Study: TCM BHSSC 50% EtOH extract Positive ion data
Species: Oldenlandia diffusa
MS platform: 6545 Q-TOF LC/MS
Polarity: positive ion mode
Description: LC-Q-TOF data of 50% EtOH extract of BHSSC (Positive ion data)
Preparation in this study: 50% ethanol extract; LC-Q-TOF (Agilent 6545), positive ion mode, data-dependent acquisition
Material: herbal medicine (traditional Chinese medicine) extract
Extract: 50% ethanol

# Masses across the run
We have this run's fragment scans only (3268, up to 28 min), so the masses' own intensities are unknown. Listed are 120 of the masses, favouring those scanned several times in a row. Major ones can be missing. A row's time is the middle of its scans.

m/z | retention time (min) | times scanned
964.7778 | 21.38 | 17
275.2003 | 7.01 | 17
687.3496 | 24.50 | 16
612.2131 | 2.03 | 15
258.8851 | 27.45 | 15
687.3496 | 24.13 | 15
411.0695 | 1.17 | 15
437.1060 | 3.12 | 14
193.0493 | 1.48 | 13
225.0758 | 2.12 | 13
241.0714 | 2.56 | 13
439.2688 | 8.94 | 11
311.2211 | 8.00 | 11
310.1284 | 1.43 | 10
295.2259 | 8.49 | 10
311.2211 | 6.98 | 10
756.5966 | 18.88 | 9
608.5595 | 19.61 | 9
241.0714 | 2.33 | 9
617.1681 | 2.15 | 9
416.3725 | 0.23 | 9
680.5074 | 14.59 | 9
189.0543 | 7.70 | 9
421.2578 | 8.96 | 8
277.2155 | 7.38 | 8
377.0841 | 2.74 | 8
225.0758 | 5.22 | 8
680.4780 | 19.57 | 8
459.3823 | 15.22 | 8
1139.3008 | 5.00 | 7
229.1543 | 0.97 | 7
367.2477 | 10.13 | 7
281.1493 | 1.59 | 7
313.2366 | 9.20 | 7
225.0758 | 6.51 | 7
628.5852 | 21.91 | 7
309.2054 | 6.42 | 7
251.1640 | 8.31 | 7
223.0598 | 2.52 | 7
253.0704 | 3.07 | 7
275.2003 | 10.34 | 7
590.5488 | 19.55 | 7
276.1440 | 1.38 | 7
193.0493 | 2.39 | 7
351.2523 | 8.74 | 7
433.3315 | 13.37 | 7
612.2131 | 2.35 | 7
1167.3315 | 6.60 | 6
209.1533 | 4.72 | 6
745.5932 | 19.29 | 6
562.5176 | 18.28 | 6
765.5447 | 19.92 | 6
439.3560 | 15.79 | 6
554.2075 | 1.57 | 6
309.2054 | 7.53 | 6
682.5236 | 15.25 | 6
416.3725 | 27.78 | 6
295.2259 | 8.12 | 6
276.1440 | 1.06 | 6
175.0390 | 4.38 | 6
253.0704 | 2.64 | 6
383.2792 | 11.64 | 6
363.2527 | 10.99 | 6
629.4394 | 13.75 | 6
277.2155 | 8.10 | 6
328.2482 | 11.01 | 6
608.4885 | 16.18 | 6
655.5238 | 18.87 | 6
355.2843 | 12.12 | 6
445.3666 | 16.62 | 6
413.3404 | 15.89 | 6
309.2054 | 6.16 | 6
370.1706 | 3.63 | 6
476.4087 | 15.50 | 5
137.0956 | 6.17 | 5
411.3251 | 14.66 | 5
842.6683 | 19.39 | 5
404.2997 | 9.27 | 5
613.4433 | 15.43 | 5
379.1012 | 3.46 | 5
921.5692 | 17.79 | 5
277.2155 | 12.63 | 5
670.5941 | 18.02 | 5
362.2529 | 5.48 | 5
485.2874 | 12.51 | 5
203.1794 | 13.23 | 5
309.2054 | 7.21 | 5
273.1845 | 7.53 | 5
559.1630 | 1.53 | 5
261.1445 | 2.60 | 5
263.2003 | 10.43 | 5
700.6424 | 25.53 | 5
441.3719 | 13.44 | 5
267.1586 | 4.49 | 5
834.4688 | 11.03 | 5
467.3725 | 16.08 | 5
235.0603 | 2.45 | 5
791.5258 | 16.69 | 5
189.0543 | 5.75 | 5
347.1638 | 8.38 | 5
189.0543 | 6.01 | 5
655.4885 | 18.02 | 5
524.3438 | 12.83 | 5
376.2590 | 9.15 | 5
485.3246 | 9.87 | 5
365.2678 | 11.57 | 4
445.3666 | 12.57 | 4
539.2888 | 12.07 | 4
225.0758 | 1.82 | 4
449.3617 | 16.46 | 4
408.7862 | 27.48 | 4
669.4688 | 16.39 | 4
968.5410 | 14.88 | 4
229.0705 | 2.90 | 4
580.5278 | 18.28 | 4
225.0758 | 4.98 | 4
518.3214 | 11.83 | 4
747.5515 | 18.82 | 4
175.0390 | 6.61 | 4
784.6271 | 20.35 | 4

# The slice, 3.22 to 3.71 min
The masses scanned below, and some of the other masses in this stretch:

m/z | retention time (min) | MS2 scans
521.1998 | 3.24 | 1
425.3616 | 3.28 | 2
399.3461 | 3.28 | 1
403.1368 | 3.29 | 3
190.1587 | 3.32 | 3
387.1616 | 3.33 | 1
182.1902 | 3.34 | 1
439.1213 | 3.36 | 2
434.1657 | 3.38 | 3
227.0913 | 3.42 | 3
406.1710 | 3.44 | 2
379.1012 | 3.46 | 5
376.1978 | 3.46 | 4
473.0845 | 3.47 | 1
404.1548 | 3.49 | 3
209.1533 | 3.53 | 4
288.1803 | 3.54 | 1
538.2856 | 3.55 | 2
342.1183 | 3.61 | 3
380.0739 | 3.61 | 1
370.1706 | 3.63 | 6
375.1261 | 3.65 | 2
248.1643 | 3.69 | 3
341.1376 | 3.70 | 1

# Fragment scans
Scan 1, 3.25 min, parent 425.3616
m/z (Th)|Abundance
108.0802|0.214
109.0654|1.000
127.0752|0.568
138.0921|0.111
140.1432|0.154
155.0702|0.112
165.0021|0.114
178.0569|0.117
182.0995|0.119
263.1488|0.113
Ion formula probably C26H49O4+.

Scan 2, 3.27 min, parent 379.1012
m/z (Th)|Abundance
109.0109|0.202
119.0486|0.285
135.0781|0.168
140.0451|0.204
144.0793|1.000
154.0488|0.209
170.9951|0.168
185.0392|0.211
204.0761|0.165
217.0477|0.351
Composition C18H19O9+; not identified further. This scan alone may not settle the call.

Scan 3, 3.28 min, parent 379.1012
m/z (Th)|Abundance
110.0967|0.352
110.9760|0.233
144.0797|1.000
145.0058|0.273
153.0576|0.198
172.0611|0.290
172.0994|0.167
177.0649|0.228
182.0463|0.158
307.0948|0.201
Composition C18H19O9+; not identified further. This scan alone may not settle the call. Much of the strong signal is not assigned to this ion.

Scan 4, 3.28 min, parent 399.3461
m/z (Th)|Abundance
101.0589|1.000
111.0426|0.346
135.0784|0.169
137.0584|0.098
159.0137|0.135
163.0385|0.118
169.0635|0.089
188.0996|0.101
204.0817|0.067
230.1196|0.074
Likely formula C24H46O4 ([M+H]+, ion C24H47O4+). (p = 0.80). Class: Fatty Acyls.
Peaks:
m/z 101.0589 C5H9O2+
m/z 111.0426 C6H7O2+
m/z 137.0584 C8H9O2+
Candidates for C24H46O4 [M+H]+, with the chance of each:
0.16 bis(7-methyloctyl) hexanedioate, CC(C)CCCCCCOC(=O)CCCCC(=O)OCCCCCCC(C)C
0.06 6-octadecoxy-6-oxohexanoic acid, CCCCCCCCCCCCCCCCCCOC(=O)CCCCC(=O)O
0.06 dinonyl hexanedioate, CCCCCCCCCOC(=O)CCCCC(=O)OCCCCCCCCC
0.04 6-(16-methylheptadecoxy)-6-oxohexanoic acid, CC(C)CCCCCCCCCCCCCCCOC(=O)CCCCC(=O)O
0.03 6-O-decyl 1-O-octyl hexanedioate, CCCCCCCCCCOC(=O)CCCCC(=O)OCCCCCCCC
0.65 not listed

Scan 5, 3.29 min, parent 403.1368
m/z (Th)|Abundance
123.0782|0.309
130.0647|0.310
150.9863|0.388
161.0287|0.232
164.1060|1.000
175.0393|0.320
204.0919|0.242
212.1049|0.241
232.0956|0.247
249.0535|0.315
Small ions: 164.1060 C10H14NO+, 130.0647 C9H8N+. Often a marker: 130.0647 (indole methylene); isomers are possible. No formula scored well. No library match.

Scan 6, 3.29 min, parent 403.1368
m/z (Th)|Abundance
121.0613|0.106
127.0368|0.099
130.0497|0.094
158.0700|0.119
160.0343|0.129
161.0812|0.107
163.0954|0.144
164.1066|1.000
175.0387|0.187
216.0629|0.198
Small ions: 164.1066 C10H14NO+, 161.0812 C8H9N4+, 158.0700 C9H8N3+, 130.0497 C5H8NO3+. No formula scored well. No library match.

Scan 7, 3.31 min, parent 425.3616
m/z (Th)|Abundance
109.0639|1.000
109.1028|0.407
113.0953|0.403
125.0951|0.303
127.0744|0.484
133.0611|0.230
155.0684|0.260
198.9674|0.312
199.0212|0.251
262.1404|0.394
[M+H]+ of C26H48O4; best candidate, uncertain: DINCH, CC(C)CCCCCCOC(=O)C1CCCCC1C(=O)OCCCCCCC(C)C. Much of the strong signal is not assigned to this ion.

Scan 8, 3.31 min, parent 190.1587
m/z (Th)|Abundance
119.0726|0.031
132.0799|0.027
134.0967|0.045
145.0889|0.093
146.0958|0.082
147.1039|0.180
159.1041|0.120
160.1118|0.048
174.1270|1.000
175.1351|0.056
Likely formula C13H19N ([M+H]+, ion C13H20N+). (p = 0.83).
Peaks:
m/z 134.0967 C9H12N+ loss of C4H8
m/z 146.0958 C10H12N+ loss of C3H8
m/z 147.1039 C10H13N+•
m/z 160.1118 C11H14N+ loss of C2H6
m/z 174.1270 C12H16N+ loss of CH4

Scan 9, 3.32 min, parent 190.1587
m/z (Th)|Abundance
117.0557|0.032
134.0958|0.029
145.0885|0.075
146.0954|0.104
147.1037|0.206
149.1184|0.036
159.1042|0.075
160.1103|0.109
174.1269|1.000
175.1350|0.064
Likely formula C13H19N ([M+H]+, ion C13H20N+). (p = 0.83).
Peaks:
m/z 146.0954 C10H12N+ loss of C3H8
m/z 147.1037 C10H13N+•
m/z 160.1103 C11H14N+ loss of C2H6
m/z 174.1269 C12H16N+ loss of CH4

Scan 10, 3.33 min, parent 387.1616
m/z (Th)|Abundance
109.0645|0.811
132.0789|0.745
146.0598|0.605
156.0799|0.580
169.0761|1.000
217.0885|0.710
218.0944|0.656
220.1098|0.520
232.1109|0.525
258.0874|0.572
Small ions: 156.0799 C11H10N+, 109.0645 C7H9O+. No formula scored well. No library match.

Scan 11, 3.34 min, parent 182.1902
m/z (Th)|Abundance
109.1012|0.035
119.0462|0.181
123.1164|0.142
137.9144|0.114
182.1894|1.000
Ion formula probably C12H24N+.

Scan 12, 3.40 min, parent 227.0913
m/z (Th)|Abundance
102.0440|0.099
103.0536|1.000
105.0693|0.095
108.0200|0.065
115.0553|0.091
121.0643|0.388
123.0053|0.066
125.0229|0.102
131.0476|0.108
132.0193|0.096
Likely formula C11H14O5 ([M+H]+, ion C11H15O5+). (p = 0.90).
Peaks:
m/z 103.0536 C8H7+ loss of C3H8O5
m/z 105.0693 C8H9+ loss of C3H6O5
m/z 121.0643 C8H9O+ loss of C3H6O4
m/z 125.0229 C6H5O3+ loss of C5H10O2
m/z 131.0476 C9H7O+
Candidates for C11H14O5 [M+H]+, with the chance of each:
0.26 Genipin, COC(=O)C1=COC(O)C2C(CO)=CCC12
0.74 not listed

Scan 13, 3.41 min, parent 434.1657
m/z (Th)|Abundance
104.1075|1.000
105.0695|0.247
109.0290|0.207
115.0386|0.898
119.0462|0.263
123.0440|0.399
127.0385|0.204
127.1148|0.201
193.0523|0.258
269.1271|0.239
Small ions: 127.0385 C6H7O3+, 123.0440 C7H7O2+, 115.0386 C5H7O3+, 105.0695 C8H9+. No formula scored well. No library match.

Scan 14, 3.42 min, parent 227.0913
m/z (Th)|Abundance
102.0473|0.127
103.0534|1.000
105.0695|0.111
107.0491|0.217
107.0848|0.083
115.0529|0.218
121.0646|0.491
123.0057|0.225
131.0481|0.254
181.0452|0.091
Likely formula C11H14O5 ([M+H]+, ion C11H15O5+). (p = 0.90).
Peaks:
m/z 103.0534 C8H7+ loss of C3H8O5
m/z 105.0695 C8H9+ loss of C3H6O5
m/z 107.0491 C7H7O+ loss of C4H8O4
m/z 107.0848 C8H11+ loss of C3H4O5
m/z 115.0529 C9H7+
m/z 121.0646 C8H9O+ loss of C3H6O4
m/z 131.0481 C9H7O+
Candidates for C11H14O5 [M+H]+, with the chance of each:
0.26 Genipin, COC(=O)C1=COC(O)C2C(CO)=CCC12
0.74 not listed

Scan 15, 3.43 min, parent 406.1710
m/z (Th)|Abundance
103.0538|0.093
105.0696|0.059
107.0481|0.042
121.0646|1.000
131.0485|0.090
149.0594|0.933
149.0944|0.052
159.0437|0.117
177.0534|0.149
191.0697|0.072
Likely formula C17H24O10 ([M+NH4]+, ion C17H28NO10+). (p = 1.00).
Peaks:
m/z 103.0538 C8H7+
m/z 105.0696 C8H9+
m/z 107.0481 C7H7O+
m/z 121.0646 C8H9O+
m/z 131.0485 C9H7O+
m/z 149.0594 C9H9O2+
m/z 149.0944 C10H13O+
m/z 159.0437 C10H7O2+
m/z 177.0534 C10H9O3+
m/z 191.0697 C11H11O3+

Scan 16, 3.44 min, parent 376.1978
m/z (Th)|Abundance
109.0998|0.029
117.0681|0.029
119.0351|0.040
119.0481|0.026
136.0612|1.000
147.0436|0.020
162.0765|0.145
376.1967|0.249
Small ions: 162.0765 C7H8N5+, 136.0612 C5H6N5+. Often a marker: 136.0612 (protonated adenine); isomers are possible. No formula scored well. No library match.

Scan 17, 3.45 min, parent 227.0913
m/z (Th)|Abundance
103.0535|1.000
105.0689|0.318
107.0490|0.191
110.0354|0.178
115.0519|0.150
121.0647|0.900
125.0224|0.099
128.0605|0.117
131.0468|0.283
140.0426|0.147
Likely formula C11H14O5 ([M+H]+, ion C11H15O5+). (p = 0.90).
Peaks:
m/z 103.0535 C8H7+ loss of C3H8O5
m/z 105.0689 C8H9+ loss of C3H6O5
m/z 107.0490 C7H7O+ loss of C4H8O4
m/z 110.0354 C6H6O2+•
m/z 121.0647 C8H9O+ loss of C3H6O4
m/z 125.0224 C6H5O3+ loss of C5H10O2
m/z 128.0605 C10H8+•
Candidates for C11H14O5 [M+H]+, with the chance of each:
0.26 Genipin, COC(=O)C1=COC(O)C2C(CO)=CCC12
0.74 not listed

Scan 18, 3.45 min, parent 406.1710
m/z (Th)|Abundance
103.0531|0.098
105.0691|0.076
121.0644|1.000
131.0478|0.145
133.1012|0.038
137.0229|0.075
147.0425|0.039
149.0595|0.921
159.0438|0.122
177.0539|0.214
Likely formula C17H24O10 ([M+NH4]+, ion C17H28NO10+). (p = 1.00).
Peaks:
m/z 103.0531 C8H7+
m/z 105.0691 C8H9+
m/z 121.0644 C8H9O+
m/z 131.0478 C9H7O+
m/z 137.0229 C7H5O3+
m/z 149.0595 C9H9O2+
m/z 159.0438 C10H7O2+
m/z 177.0539 C10H9O3+

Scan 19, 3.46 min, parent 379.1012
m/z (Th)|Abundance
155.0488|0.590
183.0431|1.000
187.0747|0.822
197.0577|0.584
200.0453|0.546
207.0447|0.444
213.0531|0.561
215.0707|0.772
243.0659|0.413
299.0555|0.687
Likely formula C18H18O9 ([M+H]+, ion C18H19O9+). (p = 0.87).
Peaks:
m/z 155.0488 C11H7O+
m/z 183.0431 C12H7O2+ loss of C6H12O7
m/z 187.0747 C12H11O2+ loss of C6H8O7
m/z 197.0577 C13H9O2+ loss of C5H10O7
m/z 200.0453 C12H8O3+•
m/z 213.0531 C13H9O3+ loss of C5H10O6

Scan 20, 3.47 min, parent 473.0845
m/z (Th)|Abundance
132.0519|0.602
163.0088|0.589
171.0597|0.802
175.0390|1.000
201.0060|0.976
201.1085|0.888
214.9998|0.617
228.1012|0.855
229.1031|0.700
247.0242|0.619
No formula scored well. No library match.

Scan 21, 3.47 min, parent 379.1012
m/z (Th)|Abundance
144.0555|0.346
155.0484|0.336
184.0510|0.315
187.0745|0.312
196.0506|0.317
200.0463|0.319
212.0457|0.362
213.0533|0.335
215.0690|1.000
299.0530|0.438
Likely formula C18H18O9 ([M+H]+, ion C18H19O9+). (p = 0.87).
Peaks:
m/z 144.0555 C10H8O+•
m/z 155.0484 C11H7O+
m/z 184.0510 C12H8O2+•
m/z 187.0745 C12H11O2+ loss of C6H8O7
m/z 196.0506 C13H8O2+•
m/z 200.0463 C12H8O3+•
m/z 212.0457 C13H8O3+•
m/z 213.0533 C13H9O3+ loss of C5H10O6
m/z 215.0690 C13H11O3+ loss of C5H8O6
m/z 299.0530 C16H11O6+

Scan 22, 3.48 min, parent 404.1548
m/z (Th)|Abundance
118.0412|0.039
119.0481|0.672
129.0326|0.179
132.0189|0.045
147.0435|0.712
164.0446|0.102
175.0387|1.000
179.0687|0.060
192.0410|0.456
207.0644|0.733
Likely formula C17H22O10 ([M+NH4]+, ion C17H26NO10+). (p = 0.94).
Peaks:
m/z 119.0481 C8H7O+
m/z 129.0326 C9H5O+
m/z 147.0435 C9H7O2+
m/z 175.0387 C10H7O3+
m/z 179.0687 C10H11O3+
m/z 192.0410 C10H8O4+•
m/z 207.0644 C11H11O4+ loss of C6H15NO6
Candidates for C17H22O10 [M+NH4]+, with the chance of each:
0.49 Sinapic acid O-glucoside, COc1cc(C=CC(=O)O)cc(OC)c1OC1OC(CO)C(O)C(O)C1O
0.18 Sinapoylhexoside, COc1cc(C=CC(=O)OC2OC(CO)C(O)C(O)C2O)cc(OC)c1O
0.33 not listed

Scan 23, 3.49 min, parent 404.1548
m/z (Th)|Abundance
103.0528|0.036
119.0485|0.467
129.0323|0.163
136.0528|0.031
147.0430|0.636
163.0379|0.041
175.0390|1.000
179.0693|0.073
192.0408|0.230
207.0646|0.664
Likely formula C17H22O10 ([M+NH4]+, ion C17H26NO10+). (p = 0.95).
Peaks:
m/z 119.0485 C8H7O+
m/z 129.0323 C9H5O+
m/z 147.0430 C9H7O2+
m/z 163.0379 C9H7O3+
m/z 175.0390 C10H7O3+
m/z 179.0693 C10H11O3+
m/z 192.0408 C10H8O4+•
m/z 207.0646 C11H11O4+ loss of C6H15NO6
Candidates for C17H22O10 [M+NH4]+, with the chance of each:
0.49 Sinapic acid O-glucoside, COc1cc(C=CC(=O)O)cc(OC)c1OC1OC(CO)C(O)C(O)C1O
0.18 Sinapoylhexoside, COc1cc(C=CC(=O)OC2OC(CO)C(O)C(O)C2O)cc(OC)c1O
0.33 not listed

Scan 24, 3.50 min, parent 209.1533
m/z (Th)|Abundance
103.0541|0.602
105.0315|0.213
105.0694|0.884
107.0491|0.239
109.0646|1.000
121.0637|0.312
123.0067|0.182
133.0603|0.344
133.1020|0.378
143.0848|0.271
Composition C13H21O2+; not identified further. (p = 0.97).
Peaks:
m/z 103.0541 C8H7+
m/z 105.0694 C8H9+ loss of C5H12O2
m/z 107.0491 C7H7O+ loss of C6H14O
m/z 109.0646 C7H9O+ loss of C6H12O
m/z 121.0637 C8H9O+ loss of C5H12O
m/z 143.0848 C11H11+

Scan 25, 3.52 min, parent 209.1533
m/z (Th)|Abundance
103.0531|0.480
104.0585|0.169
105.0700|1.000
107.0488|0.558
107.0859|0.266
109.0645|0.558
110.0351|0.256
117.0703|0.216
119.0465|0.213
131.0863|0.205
Composition C13H21O2+; not identified further. (p = 0.98).
Peaks:
m/z 103.0531 C8H7+
m/z 105.0700 C8H9+ loss of C5H12O2
m/z 107.0488 C7H7O+ loss of C6H14O
m/z 107.0859 C8H11+ loss of C5H10O2
m/z 109.0645 C7H9O+ loss of C6H12O
m/z 110.0351 C6H6O2+•

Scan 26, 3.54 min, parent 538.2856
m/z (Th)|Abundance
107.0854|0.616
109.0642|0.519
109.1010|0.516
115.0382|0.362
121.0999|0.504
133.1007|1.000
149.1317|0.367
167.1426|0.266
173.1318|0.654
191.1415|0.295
Likely formula C24H40O12 ([M+NH4]+, ion C24H44NO12+). (p = 0.97).
Peaks:
m/z 107.0854 C8H11+
m/z 109.0642 C7H9O+
m/z 109.1010 C8H13+
m/z 115.0382 C5H7O3+
m/z 149.1317 C11H17+
m/z 167.1426 C11H19O+
m/z 173.1318 C13H17+
m/z 191.1415 C13H19O+

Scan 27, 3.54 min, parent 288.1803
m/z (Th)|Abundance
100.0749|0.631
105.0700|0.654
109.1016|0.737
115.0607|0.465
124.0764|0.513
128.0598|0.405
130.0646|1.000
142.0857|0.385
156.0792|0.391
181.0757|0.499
Small ions: 142.0857 C7H12NO2+, 100.0749 C5H10NO+. No formula scored well. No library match.

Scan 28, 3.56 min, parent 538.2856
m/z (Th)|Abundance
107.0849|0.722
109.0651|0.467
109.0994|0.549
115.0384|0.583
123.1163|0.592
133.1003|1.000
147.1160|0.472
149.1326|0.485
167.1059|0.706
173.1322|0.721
Composition C24H44NO12+; not identified further. (p = 0.98).
Peaks:
m/z 107.0849 C8H11+
m/z 109.0651 C7H9O+
m/z 115.0384 C5H7O3+
m/z 123.1163 C9H15+
m/z 147.1160 C11H15+
m/z 149.1326 C11H17+
m/z 167.1059 C10H15O2+
m/z 173.1322 C13H17+

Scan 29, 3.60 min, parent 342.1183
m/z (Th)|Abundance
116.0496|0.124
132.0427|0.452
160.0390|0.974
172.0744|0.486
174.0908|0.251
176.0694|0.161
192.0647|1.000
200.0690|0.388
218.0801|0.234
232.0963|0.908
Tentative formulas, best first: C15H20NO8+ 0.24. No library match.

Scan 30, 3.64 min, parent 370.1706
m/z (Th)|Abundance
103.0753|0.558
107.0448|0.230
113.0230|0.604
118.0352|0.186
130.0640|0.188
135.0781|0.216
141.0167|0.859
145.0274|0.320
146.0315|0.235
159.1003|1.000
Small ions: 130.0640 C9H8N+, 113.0230 C5H5O3+, 103.0753 C5H11O2+. Often a marker: 130.0640 (indole methylene); isomers are possible. No formula scored well. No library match.

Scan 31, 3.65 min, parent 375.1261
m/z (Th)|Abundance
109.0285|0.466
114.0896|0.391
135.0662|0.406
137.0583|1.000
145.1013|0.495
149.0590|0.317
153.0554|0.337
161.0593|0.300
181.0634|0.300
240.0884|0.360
Small ions: 135.0662 C6H7N4+. No formula scored well. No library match.

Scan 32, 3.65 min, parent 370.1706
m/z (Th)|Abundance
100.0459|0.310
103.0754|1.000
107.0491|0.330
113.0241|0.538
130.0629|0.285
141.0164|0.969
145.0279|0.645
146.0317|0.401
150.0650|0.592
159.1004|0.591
Small ions: 159.1004 C8H15O3+, 150.0650 C7H8N3O+, 107.0491 C7H7O+, 103.0754 C5H11O2+. No formula scored well. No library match.

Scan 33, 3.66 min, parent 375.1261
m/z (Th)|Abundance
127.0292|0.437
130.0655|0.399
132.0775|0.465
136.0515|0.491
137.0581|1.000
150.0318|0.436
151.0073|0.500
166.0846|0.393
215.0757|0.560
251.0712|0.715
No formula scored well. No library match.

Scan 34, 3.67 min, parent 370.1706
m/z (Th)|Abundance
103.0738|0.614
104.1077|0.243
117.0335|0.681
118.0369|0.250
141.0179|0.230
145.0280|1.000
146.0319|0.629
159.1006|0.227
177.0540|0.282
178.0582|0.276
Small ions: 159.1006 C8H15O3+, 141.0179 C6H5O4+. No formula scored well. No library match.

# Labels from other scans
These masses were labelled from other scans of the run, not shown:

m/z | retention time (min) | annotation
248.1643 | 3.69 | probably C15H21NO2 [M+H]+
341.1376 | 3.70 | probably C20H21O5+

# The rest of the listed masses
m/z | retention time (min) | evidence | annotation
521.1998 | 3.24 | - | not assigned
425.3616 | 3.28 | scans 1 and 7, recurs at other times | tentatively DINCH, C26H48O4 [M+H]+ (the spectrum may be mixed), usually a lab contaminant (perhaps background, or a peak's tail)
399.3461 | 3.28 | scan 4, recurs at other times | probably C24H46O4 [M+H]+ (perhaps background, or a peak's tail)
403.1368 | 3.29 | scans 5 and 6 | not assigned
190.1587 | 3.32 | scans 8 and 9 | probably C13H19N [M+H]+
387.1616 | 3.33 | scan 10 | not assigned
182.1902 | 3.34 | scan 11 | tentatively C12H24N+
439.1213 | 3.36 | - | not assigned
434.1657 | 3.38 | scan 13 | not assigned
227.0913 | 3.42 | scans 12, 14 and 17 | probably C11H14O5 [M+H]+
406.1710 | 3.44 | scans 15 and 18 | probably C17H24O10 [M+NH4]+
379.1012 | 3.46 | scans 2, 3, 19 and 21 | probably C18H18O9 [M+H]+
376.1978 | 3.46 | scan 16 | not assigned
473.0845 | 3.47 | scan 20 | not assigned
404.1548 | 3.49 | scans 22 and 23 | probably C17H22O10 [M+NH4]+
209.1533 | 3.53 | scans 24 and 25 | C13H21O2+
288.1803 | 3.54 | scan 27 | not assigned
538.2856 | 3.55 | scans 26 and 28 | probably C24H40O12 [M+NH4]+
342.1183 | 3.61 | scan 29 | not assigned
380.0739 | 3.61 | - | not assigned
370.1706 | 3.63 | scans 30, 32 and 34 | not assigned
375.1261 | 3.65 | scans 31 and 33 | not assigned